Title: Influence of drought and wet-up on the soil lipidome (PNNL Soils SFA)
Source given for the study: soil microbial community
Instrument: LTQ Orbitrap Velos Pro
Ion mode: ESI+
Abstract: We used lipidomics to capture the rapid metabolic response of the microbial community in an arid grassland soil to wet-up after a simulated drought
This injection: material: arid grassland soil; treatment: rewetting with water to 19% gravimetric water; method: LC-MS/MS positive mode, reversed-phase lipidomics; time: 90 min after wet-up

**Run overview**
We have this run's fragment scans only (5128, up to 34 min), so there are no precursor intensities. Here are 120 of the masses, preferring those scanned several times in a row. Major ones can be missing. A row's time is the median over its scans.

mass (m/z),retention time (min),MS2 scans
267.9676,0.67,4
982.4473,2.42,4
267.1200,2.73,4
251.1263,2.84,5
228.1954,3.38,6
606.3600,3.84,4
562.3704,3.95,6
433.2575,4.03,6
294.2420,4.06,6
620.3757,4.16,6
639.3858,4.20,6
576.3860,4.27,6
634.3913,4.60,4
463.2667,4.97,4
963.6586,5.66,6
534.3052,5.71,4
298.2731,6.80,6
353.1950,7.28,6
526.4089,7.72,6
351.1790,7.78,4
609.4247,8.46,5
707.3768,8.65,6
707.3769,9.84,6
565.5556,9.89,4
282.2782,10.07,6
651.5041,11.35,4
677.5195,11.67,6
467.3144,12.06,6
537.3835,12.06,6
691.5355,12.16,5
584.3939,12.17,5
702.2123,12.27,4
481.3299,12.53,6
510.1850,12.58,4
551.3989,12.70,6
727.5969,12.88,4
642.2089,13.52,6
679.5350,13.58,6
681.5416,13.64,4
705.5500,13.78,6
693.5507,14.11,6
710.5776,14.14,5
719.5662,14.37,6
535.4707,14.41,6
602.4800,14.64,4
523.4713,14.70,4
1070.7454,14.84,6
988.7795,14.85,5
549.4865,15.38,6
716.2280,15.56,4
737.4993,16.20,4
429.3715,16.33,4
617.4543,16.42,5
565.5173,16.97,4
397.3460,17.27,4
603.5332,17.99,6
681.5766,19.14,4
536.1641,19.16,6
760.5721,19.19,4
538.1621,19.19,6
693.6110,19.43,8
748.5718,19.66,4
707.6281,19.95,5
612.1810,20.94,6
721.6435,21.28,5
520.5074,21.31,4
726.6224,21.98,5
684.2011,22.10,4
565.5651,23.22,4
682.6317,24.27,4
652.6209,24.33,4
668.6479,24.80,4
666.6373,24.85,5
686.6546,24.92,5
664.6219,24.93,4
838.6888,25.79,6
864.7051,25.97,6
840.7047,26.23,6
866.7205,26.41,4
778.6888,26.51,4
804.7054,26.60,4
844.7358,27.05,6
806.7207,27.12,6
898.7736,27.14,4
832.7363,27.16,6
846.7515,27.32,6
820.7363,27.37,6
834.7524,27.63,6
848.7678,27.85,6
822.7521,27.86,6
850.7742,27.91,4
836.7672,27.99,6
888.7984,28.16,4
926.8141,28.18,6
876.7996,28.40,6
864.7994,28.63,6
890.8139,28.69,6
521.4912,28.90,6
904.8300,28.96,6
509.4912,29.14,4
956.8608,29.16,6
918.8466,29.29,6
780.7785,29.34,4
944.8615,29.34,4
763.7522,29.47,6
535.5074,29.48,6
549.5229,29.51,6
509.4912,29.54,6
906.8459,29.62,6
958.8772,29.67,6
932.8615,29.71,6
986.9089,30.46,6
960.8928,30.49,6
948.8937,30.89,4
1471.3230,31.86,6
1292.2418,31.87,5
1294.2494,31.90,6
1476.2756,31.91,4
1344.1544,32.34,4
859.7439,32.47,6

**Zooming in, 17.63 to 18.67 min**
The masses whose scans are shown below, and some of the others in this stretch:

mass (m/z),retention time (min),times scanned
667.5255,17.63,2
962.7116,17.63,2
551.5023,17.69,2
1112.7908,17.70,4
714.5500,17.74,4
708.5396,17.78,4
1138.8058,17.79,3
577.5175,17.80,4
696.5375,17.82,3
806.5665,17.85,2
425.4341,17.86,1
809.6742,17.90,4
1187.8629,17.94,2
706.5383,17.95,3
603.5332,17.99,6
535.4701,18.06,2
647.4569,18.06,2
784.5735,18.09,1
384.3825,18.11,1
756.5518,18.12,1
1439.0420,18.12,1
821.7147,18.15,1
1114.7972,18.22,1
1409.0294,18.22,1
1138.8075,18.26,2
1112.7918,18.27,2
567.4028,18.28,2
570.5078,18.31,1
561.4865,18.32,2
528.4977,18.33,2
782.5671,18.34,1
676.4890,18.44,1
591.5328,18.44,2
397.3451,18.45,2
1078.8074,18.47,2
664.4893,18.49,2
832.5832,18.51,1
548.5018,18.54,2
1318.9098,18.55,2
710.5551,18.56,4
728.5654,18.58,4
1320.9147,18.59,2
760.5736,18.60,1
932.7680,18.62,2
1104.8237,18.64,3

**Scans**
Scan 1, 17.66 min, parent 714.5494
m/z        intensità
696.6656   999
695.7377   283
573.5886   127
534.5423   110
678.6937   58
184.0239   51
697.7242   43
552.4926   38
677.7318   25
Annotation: Ion formula probably C40H76NO9+. This scan alone may not settle the call. Much of the strong signal is not assigned to this ion.

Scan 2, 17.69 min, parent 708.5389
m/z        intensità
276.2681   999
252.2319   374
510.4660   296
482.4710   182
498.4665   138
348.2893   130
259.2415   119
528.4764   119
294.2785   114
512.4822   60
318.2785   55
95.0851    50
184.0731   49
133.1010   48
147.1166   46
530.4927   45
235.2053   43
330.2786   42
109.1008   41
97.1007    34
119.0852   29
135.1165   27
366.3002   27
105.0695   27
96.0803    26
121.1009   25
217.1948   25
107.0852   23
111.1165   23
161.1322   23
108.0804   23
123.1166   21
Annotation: A weak lead: HexCer 35:4;O2, C41H73NO8, [M+H]+.
Fragment ions: 95.0851 C7H11+ | 109.1008 C8H13+ | 133.1010 C10H13+ | 147.1166 C11H15+ | 235.2053 C16H27O+ | 252.2319 C16H30NO+ | 259.2415 C19H31+ | 276.2681 C19H34N+ | 294.2785 C19H36NO+ | 318.2785 C21H36NO+ | 330.2786 C22H36NO+ | 348.2893 C22H38NO2+ | 482.4710 C34H60N+ | 498.4665 C34H60NO+ | 510.4660 C35H60NO+ | 512.4822 C35H62NO+ | 528.4764 C35H62NO2+ | 530.4927 C35H64NO2+

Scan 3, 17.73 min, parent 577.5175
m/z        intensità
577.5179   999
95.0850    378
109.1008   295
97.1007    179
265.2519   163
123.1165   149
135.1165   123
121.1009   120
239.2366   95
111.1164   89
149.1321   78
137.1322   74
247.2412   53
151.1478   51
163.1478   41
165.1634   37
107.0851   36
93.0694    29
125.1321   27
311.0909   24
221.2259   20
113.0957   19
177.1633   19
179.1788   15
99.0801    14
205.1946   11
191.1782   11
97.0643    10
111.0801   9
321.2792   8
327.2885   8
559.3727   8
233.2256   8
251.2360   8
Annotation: Composition C37H69O4+; not identified further. Class: Glycerolipids.
Fragment ions: 93.0694 C7H9+ | 95.0850 C7H11+ | 97.1007 C7H13+ | 107.0851 C8H11+ | 109.1008 C8H13+ | 111.1164 C8H15+ | 113.0957 C7H13O+ | 121.1009 C9H13+ | 123.1165 C9H15+ | 125.1321 C9H17+ | 135.1165 C10H15+ | 137.1322 C10H17+ | 149.1321 C11H17+ | 151.1478 C11H19+ | 163.1478 C12H19+ | 165.1634 C12H21+ | 177.1633 C13H21+ | 221.2259 C16H29+ | 239.2366 C16H31O+ | 247.2412 C18H31+ | 265.2519 C18H33O+ | 577.5179 C37H69O4+ precursor

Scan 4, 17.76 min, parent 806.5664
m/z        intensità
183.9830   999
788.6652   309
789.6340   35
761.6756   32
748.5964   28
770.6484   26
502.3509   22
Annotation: Ion formula probably C46H81NO8P+. Much of the strong signal is not assigned to this ion.

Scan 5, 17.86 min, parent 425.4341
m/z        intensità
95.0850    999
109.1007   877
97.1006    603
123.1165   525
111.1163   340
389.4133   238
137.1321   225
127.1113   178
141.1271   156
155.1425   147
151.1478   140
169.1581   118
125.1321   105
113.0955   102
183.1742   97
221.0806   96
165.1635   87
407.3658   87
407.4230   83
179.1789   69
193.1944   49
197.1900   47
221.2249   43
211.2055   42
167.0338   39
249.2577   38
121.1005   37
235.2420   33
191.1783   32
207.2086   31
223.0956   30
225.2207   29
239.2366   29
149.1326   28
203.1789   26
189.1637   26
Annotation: C28H57O2+; most likely C28H56O2 as [M+H]+. No structure assigned.
Fragment ions: 95.0850 C7H11+ | 97.1006 C7H13+ | 109.1007 C8H13+ | 111.1163 C8H15+ | 113.0955 C7H13O+ | 123.1165 C9H15+ | 125.1321 C9H17+ | 127.1113 C8H15O+ | 137.1321 C10H17+ | 141.1271 C9H17O+ | 151.1478 C11H19+ | 155.1425 C10H19O+ | 165.1635 C12H21+ | 169.1581 C11H21O+ | 179.1789 C13H23+ | 183.1742 C12H23O+ | 193.1944 C14H25+ | 197.1900 C13H25O+ | 211.2055 C14H27O+ | 221.2249 C16H29+ | 389.4133 C28H53+ (loss of 2 H2O) | 407.4230 C28H55O+ (loss of H2O)

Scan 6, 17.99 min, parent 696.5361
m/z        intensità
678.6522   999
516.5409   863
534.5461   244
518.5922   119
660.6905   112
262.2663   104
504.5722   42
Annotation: Reads as inorganic or metal-containing ion.

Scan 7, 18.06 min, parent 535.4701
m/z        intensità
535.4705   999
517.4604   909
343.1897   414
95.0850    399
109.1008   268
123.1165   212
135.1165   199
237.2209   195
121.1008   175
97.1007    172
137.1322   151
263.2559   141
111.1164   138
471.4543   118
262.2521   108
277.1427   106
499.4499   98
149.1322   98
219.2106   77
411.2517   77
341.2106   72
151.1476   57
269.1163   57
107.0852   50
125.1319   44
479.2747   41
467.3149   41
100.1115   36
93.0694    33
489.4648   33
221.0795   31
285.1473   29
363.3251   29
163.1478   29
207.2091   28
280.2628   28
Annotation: Composition C34H63O4+; not identified further. Class: Fatty Acyls.
Fragment ions: 95.0850 C7H11+ | 97.1007 C7H13+ | 107.0852 C8H11+ | 109.1008 C8H13+ | 111.1164 C8H15+ | 121.1008 C9H13+ | 123.1165 C9H15+ | 125.1319 C9H17+ | 135.1165 C10H15+ | 137.1322 C10H17+ | 149.1322 C11H17+ | 151.1476 C11H19+ | 219.2106 C16H27+ | 237.2209 C16H29O+ | 471.4543 C33H59O+ (loss of CH2O2 + H2O) | 499.4499 C34H59O2+ (loss of 2 H2O) | 517.4604 C34H61O3+ (loss of H2O) | 535.4705 C34H63O4+ precursor

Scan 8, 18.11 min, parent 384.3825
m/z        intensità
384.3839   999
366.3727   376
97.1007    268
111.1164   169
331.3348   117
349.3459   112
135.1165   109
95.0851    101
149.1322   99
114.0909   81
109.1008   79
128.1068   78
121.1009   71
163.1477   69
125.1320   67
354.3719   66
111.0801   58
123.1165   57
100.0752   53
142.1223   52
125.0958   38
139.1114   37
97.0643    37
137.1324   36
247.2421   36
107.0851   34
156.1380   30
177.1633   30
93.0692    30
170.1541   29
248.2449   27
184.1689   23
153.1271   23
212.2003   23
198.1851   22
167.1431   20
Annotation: Composition C24H50NO2+; not identified further.
Fragment ions: 93.0692 C7H9+ | 95.0851 C7H11+ | 97.0643 C6H9O+ | 97.1007 C7H13+ | 100.0752 C5H10NO+ | 107.0851 C8H11+ | 109.1008 C8H13+ | 111.0801 C7H11O+ | 111.1164 C8H15+ | 114.0909 C6H12NO+ | 121.1009 C9H13+ | 123.1165 C9H15+ | 125.0958 C8H13O+ | 125.1320 C9H17+ | 128.1068 C7H14NO+ | 135.1165 C10H15+ | 137.1324 C10H17+ | 139.1114 C9H15O+ | 142.1223 C8H16NO+ | 149.1322 C11H17+ | 153.1271 C10H17O+ | 156.1380 C9H18NO+ | 163.1477 C12H19+ | 167.1431 C11H19O+ | 170.1541 C10H20NO+ | 177.1633 C13H21+ | 184.1689 C11H22NO+ | 198.1851 C12H24NO+ | 212.2003 C13H26NO+ | 331.3348 C24H43+ (loss of 2 H2O + NH3) | 349.3459 C24H45O+ (loss of H2O + NH3) | 354.3719 C23H48NO+ (loss of CH2O) | 366.3727 C24H48NO+ (loss of H2O) | 384.3839 C24H50NO2+ precursor

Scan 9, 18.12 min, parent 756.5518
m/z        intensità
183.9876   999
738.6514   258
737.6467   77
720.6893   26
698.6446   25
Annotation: Ion formula probably C42H79NO8P+.

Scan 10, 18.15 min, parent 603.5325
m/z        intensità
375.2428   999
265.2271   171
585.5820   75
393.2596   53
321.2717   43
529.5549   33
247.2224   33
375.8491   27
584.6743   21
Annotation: Ion formula probably C39H71O4+. Much of the strong signal is not assigned to this ion.

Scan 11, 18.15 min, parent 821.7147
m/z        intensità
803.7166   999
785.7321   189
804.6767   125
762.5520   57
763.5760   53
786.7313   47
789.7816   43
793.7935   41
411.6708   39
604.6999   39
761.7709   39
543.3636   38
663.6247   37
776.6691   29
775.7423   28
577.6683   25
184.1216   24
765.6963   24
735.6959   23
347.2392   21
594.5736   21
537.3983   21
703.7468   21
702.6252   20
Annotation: Ion formula probably C58H93O2+. Another ion of the same compound would help confirm this. Much of the strong signal is not assigned to this ion.

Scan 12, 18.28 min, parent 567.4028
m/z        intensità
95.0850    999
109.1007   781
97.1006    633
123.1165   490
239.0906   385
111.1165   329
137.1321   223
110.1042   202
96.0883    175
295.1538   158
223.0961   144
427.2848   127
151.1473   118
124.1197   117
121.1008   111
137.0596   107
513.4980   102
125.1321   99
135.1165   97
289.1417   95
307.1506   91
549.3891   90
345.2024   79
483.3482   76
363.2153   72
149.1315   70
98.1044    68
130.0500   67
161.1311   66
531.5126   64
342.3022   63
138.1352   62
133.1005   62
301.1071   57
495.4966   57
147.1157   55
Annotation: C36H55O5+; most likely C36H54O5 as [M+H]+. No structure assigned.
Fragment ions: 95.0850 C7H11+ | 97.1006 C7H13+ | 109.1007 C8H13+ | 111.1165 C8H15+ | 121.1008 C9H13+ | 123.1165 C9H15+ | 125.1321 C9H17+ | 133.1005 C10H13+ | 135.1165 C10H15+ | 137.0596 C8H9O2+ | 137.1321 C10H17+ | 147.1157 C11H15+ | 149.1315 C11H17+ | 151.1473 C11H19+ | 161.1311 C12H17+ | 223.0961 C12H15O4+ | 239.0906 C12H15O5+ | 289.1417 C17H21O4+ | 295.1538 C16H23O5+ | 301.1071 C17H17O5+ | 363.2153 C21H31O5+ | 427.2848 C27H39O4+

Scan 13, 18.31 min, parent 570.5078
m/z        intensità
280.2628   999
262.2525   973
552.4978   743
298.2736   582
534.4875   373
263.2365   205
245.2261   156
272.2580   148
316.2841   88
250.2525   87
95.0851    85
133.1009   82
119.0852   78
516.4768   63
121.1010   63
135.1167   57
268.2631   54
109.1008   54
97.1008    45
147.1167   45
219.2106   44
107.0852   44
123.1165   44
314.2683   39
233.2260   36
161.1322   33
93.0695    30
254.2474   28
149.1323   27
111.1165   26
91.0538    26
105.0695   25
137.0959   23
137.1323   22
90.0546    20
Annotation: C34H68NO5+; most likely C34H67NO5 as [M+H]+. No structure assigned.
Fragment ions: 95.0851 C7H11+ | 97.1008 C7H13+ | 107.0852 C8H11+ | 109.1008 C8H13+ | 119.0852 C9H11+ | 121.1010 C9H13+ | 123.1165 C9H15+ | 133.1009 C10H13+ | 135.1167 C10H15+ | 147.1167 C11H15+ | 219.2106 C16H27+ | 245.2261 C18H29+ | 250.2525 C17H32N+ | 262.2525 C18H32N+ | 263.2365 C18H31O+ | 268.2631 C17H34NO+ | 272.2580 C16H34NO2+ | 280.2628 C18H34NO+ | 298.2736 C18H36NO2+ | 316.2841 C18H38NO3+ | 516.4768 C34H62NO2+ (loss of 3 H2O) | 534.4875 C34H64NO3+ (loss of 2 H2O) | 552.4978 C34H66NO4+ (loss of H2O)

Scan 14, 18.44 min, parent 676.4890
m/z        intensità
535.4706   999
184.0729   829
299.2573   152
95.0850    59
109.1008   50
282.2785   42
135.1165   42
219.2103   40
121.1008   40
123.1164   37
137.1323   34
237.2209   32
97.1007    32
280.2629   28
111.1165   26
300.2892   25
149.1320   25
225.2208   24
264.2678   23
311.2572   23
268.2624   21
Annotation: Composition C36H71NO8P+; not identified further. Class: Glycerophospholipids.
Fragment ions: 95.0850 C7H11+ | 109.1008 C8H13+ | 135.1165 C10H15+ | 184.0729 C5H15NO4P+ | 282.2785 C18H36NO+ | 299.2573 C18H35O3+ | 535.4706 C34H63O4+

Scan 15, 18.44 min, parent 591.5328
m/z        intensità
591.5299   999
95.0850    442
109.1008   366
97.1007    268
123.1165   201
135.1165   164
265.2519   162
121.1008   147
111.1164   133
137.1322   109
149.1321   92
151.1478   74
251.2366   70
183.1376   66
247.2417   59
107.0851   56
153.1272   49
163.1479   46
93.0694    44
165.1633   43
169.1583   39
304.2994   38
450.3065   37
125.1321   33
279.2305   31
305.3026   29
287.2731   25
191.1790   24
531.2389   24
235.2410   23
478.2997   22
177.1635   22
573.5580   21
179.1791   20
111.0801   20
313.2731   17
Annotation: C38H71O4+; most likely C38H72O5 as [M+H-H2O]+. No structure assigned. Class: Glycerolipids.
Fragment ions: 93.0694 C7H9+ | 95.0850 C7H11+ | 97.1007 C7H13+ | 107.0851 C8H11+ | 109.1008 C8H13+ | 111.0801 C7H11O+ | 111.1164 C8H15+ | 121.1008 C9H13+ | 123.1165 C9H15+ | 125.1321 C9H17+ | 135.1165 C10H15+ | 137.1322 C10H17+ | 149.1321 C11H17+ | 151.1478 C11H19+ | 153.1272 C10H17O+ | 163.1479 C12H19+ | 165.1633 C12H21+ | 169.1583 C11H21O+ | 177.1635 C13H21+ | 179.1791 C13H23+ | 183.1376 C11H19O2+ | 191.1790 C14H23+ | 235.2410 C17H31+ | 247.2417 C18H31+ | 251.2366 C17H31O+ | 265.2519 C18H33O+ | 279.2305 C18H31O2+ | 287.2731 C21H35+ | 591.5299 C38H71O4+ precursor

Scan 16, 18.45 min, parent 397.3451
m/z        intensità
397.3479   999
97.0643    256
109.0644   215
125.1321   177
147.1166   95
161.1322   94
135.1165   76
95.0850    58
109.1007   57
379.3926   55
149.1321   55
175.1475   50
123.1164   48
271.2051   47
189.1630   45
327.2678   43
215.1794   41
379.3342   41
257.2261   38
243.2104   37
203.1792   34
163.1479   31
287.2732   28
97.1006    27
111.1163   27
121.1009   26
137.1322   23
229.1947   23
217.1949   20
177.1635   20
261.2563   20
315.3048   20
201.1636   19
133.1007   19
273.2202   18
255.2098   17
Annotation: Composition C28H45O+; not identified further. Class: Steroids and steroid derivatives.
Fragment ions: 95.0850 C7H11+ | 97.0643 C6H9O+ | 97.1006 C7H13+ | 109.0644 C7H9O+ | 109.1007 C8H13+ | 111.1163 C8H15+ | 121.1009 C9H13+ | 123.1164 C9H15+ | 125.1321 C9H17+ | 133.1007 C10H13+ | 135.1165 C10H15+ | 137.1322 C10H17+ | 147.1166 C11H15+ | 149.1321 C11H17+ | 161.1322 C12H17+ | 163.1479 C12H19+ | 175.1475 C13H19+ | 177.1635 C13H21+ | 189.1630 C14H21+ | 201.1636 C15H21+ | 203.1792 C15H23+ | 215.1794 C16H23+ | 217.1949 C16H25+ | 229.1947 C17H25+ | 243.2104 C18H27+ | 255.2098 C19H27+ | 257.2261 C19H29+ | 261.2563 C19H33+ | 271.2051 C19H27O+ | 273.2202 C19H29O+ | 287.2732 C21H35+ | 315.3048 C23H39+ (loss of C5H6O) | 327.2678 C23H35O+ (loss of C5H10) | 379.3342 C28H43+ (loss of H2O) | 397.3479 C28H45O+ precursor

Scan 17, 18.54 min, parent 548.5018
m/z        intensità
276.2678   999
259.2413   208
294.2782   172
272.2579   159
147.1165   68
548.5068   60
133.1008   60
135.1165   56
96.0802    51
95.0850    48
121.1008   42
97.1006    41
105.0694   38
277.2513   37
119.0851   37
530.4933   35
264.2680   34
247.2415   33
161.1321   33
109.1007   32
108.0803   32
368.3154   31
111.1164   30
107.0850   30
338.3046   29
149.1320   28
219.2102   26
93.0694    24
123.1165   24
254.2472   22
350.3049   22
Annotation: Composition C35H66NO3+; not identified further.
Fragment ions: 95.0850 C7H11+ | 96.0802 C6H10N+ | 97.1006 C7H13+ | 121.1008 C9H13+ | 133.1008 C10H13+ | 135.1165 C10H15+ | 147.1165 C11H15+ | 259.2413 C19H31+ | 272.2579 C16H34NO2+ | 276.2678 C19H34N+ | 294.2782 C19H36NO+ | 548.5068 C35H66NO3+ precursor

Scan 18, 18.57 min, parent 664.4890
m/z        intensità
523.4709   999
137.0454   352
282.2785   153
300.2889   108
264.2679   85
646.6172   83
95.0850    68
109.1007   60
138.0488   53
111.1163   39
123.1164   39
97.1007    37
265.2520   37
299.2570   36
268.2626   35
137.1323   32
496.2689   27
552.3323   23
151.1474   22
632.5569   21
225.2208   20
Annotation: [M+H]+ of PE 30:0, C35H70NO8P (rule-based lipid annotation).
Fragment ions: 95.0850 C7H11+ | 109.1007 C8H13+ | 264.2679 C18H34N+ | 282.2785 C18H36NO+ | 300.2889 C18H38NO2+ | 523.4709 C33H63O4+

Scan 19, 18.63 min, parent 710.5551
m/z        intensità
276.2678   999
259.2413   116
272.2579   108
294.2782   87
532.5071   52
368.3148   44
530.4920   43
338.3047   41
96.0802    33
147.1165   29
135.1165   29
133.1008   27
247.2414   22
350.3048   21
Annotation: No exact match. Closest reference: HexCer 34:3;O2 ([M+H]+ 696.5409), shifted by +14.0157 (+CH2). Likely C41H75NO8, observed as [M+H]+. Probably one more CH2 (methylated form or homolog); the site is not known. The formula is firmer than the structure.
Fragment ions: 133.1008 C10H13+ | 135.1165 C10H15+ | 147.1165 C11H15+ | 247.2414 C18H31+ | 259.2413 C19H31+ | 272.2579 C16H34NO2+ | 276.2678 C19H34N+ | 294.2782 C19H36NO+ | 338.3047 C21H40NO2+ | 350.3048 C22H40NO2+ | 368.3148 C22H42NO3+ | 530.4920 C35H64NO2+ | 532.5071 C35H66NO2+

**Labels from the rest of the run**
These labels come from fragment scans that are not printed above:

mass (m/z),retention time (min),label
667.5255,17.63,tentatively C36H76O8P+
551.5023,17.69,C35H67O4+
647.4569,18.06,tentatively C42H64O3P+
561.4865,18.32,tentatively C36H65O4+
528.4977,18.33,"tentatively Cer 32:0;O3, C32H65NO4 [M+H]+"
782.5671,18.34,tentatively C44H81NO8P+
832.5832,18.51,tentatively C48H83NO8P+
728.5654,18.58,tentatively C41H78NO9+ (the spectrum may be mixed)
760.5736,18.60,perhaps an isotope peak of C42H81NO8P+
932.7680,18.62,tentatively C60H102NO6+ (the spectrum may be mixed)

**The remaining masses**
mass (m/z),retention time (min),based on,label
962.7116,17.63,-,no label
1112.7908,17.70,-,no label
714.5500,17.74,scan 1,tentatively C40H76NO9+ (the spectrum may be mixed)
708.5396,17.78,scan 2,"tentatively HexCer 35:4;O2, C41H73NO8 [M+H]+"
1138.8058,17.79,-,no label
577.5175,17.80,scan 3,C37H69O4+
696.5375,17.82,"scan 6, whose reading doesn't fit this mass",no label
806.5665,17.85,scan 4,tentatively C46H81NO8P+ (the spectrum may be mixed)
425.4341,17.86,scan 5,probably C28H56O2 [M+H]+
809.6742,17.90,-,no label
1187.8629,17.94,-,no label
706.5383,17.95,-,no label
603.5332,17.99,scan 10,tentatively C39H71O4+ (the spectrum may be mixed)
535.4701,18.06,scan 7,C34H63O4+
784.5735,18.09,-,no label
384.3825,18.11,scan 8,C24H50NO2+
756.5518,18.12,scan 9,tentatively C42H79NO8P+
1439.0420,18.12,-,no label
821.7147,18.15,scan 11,tentatively C58H93O2+ (the spectrum may be mixed)
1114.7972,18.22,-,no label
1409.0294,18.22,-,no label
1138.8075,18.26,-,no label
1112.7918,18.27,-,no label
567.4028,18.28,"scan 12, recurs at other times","probably C36H54O5 [M+H]+ (perhaps background, or a peak's tail)"
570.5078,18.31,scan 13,probably C34H67NO5 [M+H]+
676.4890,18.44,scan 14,C36H71NO8P+
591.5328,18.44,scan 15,probably C38H72O5 [M+H-H2O]+
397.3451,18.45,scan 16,C28H45O+
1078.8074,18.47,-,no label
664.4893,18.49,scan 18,"PE 30:0, C35H70NO8P [M+H]+"
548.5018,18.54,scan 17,C35H66NO3+
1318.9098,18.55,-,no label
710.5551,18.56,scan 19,probably C41H75NO8 [M+H]+
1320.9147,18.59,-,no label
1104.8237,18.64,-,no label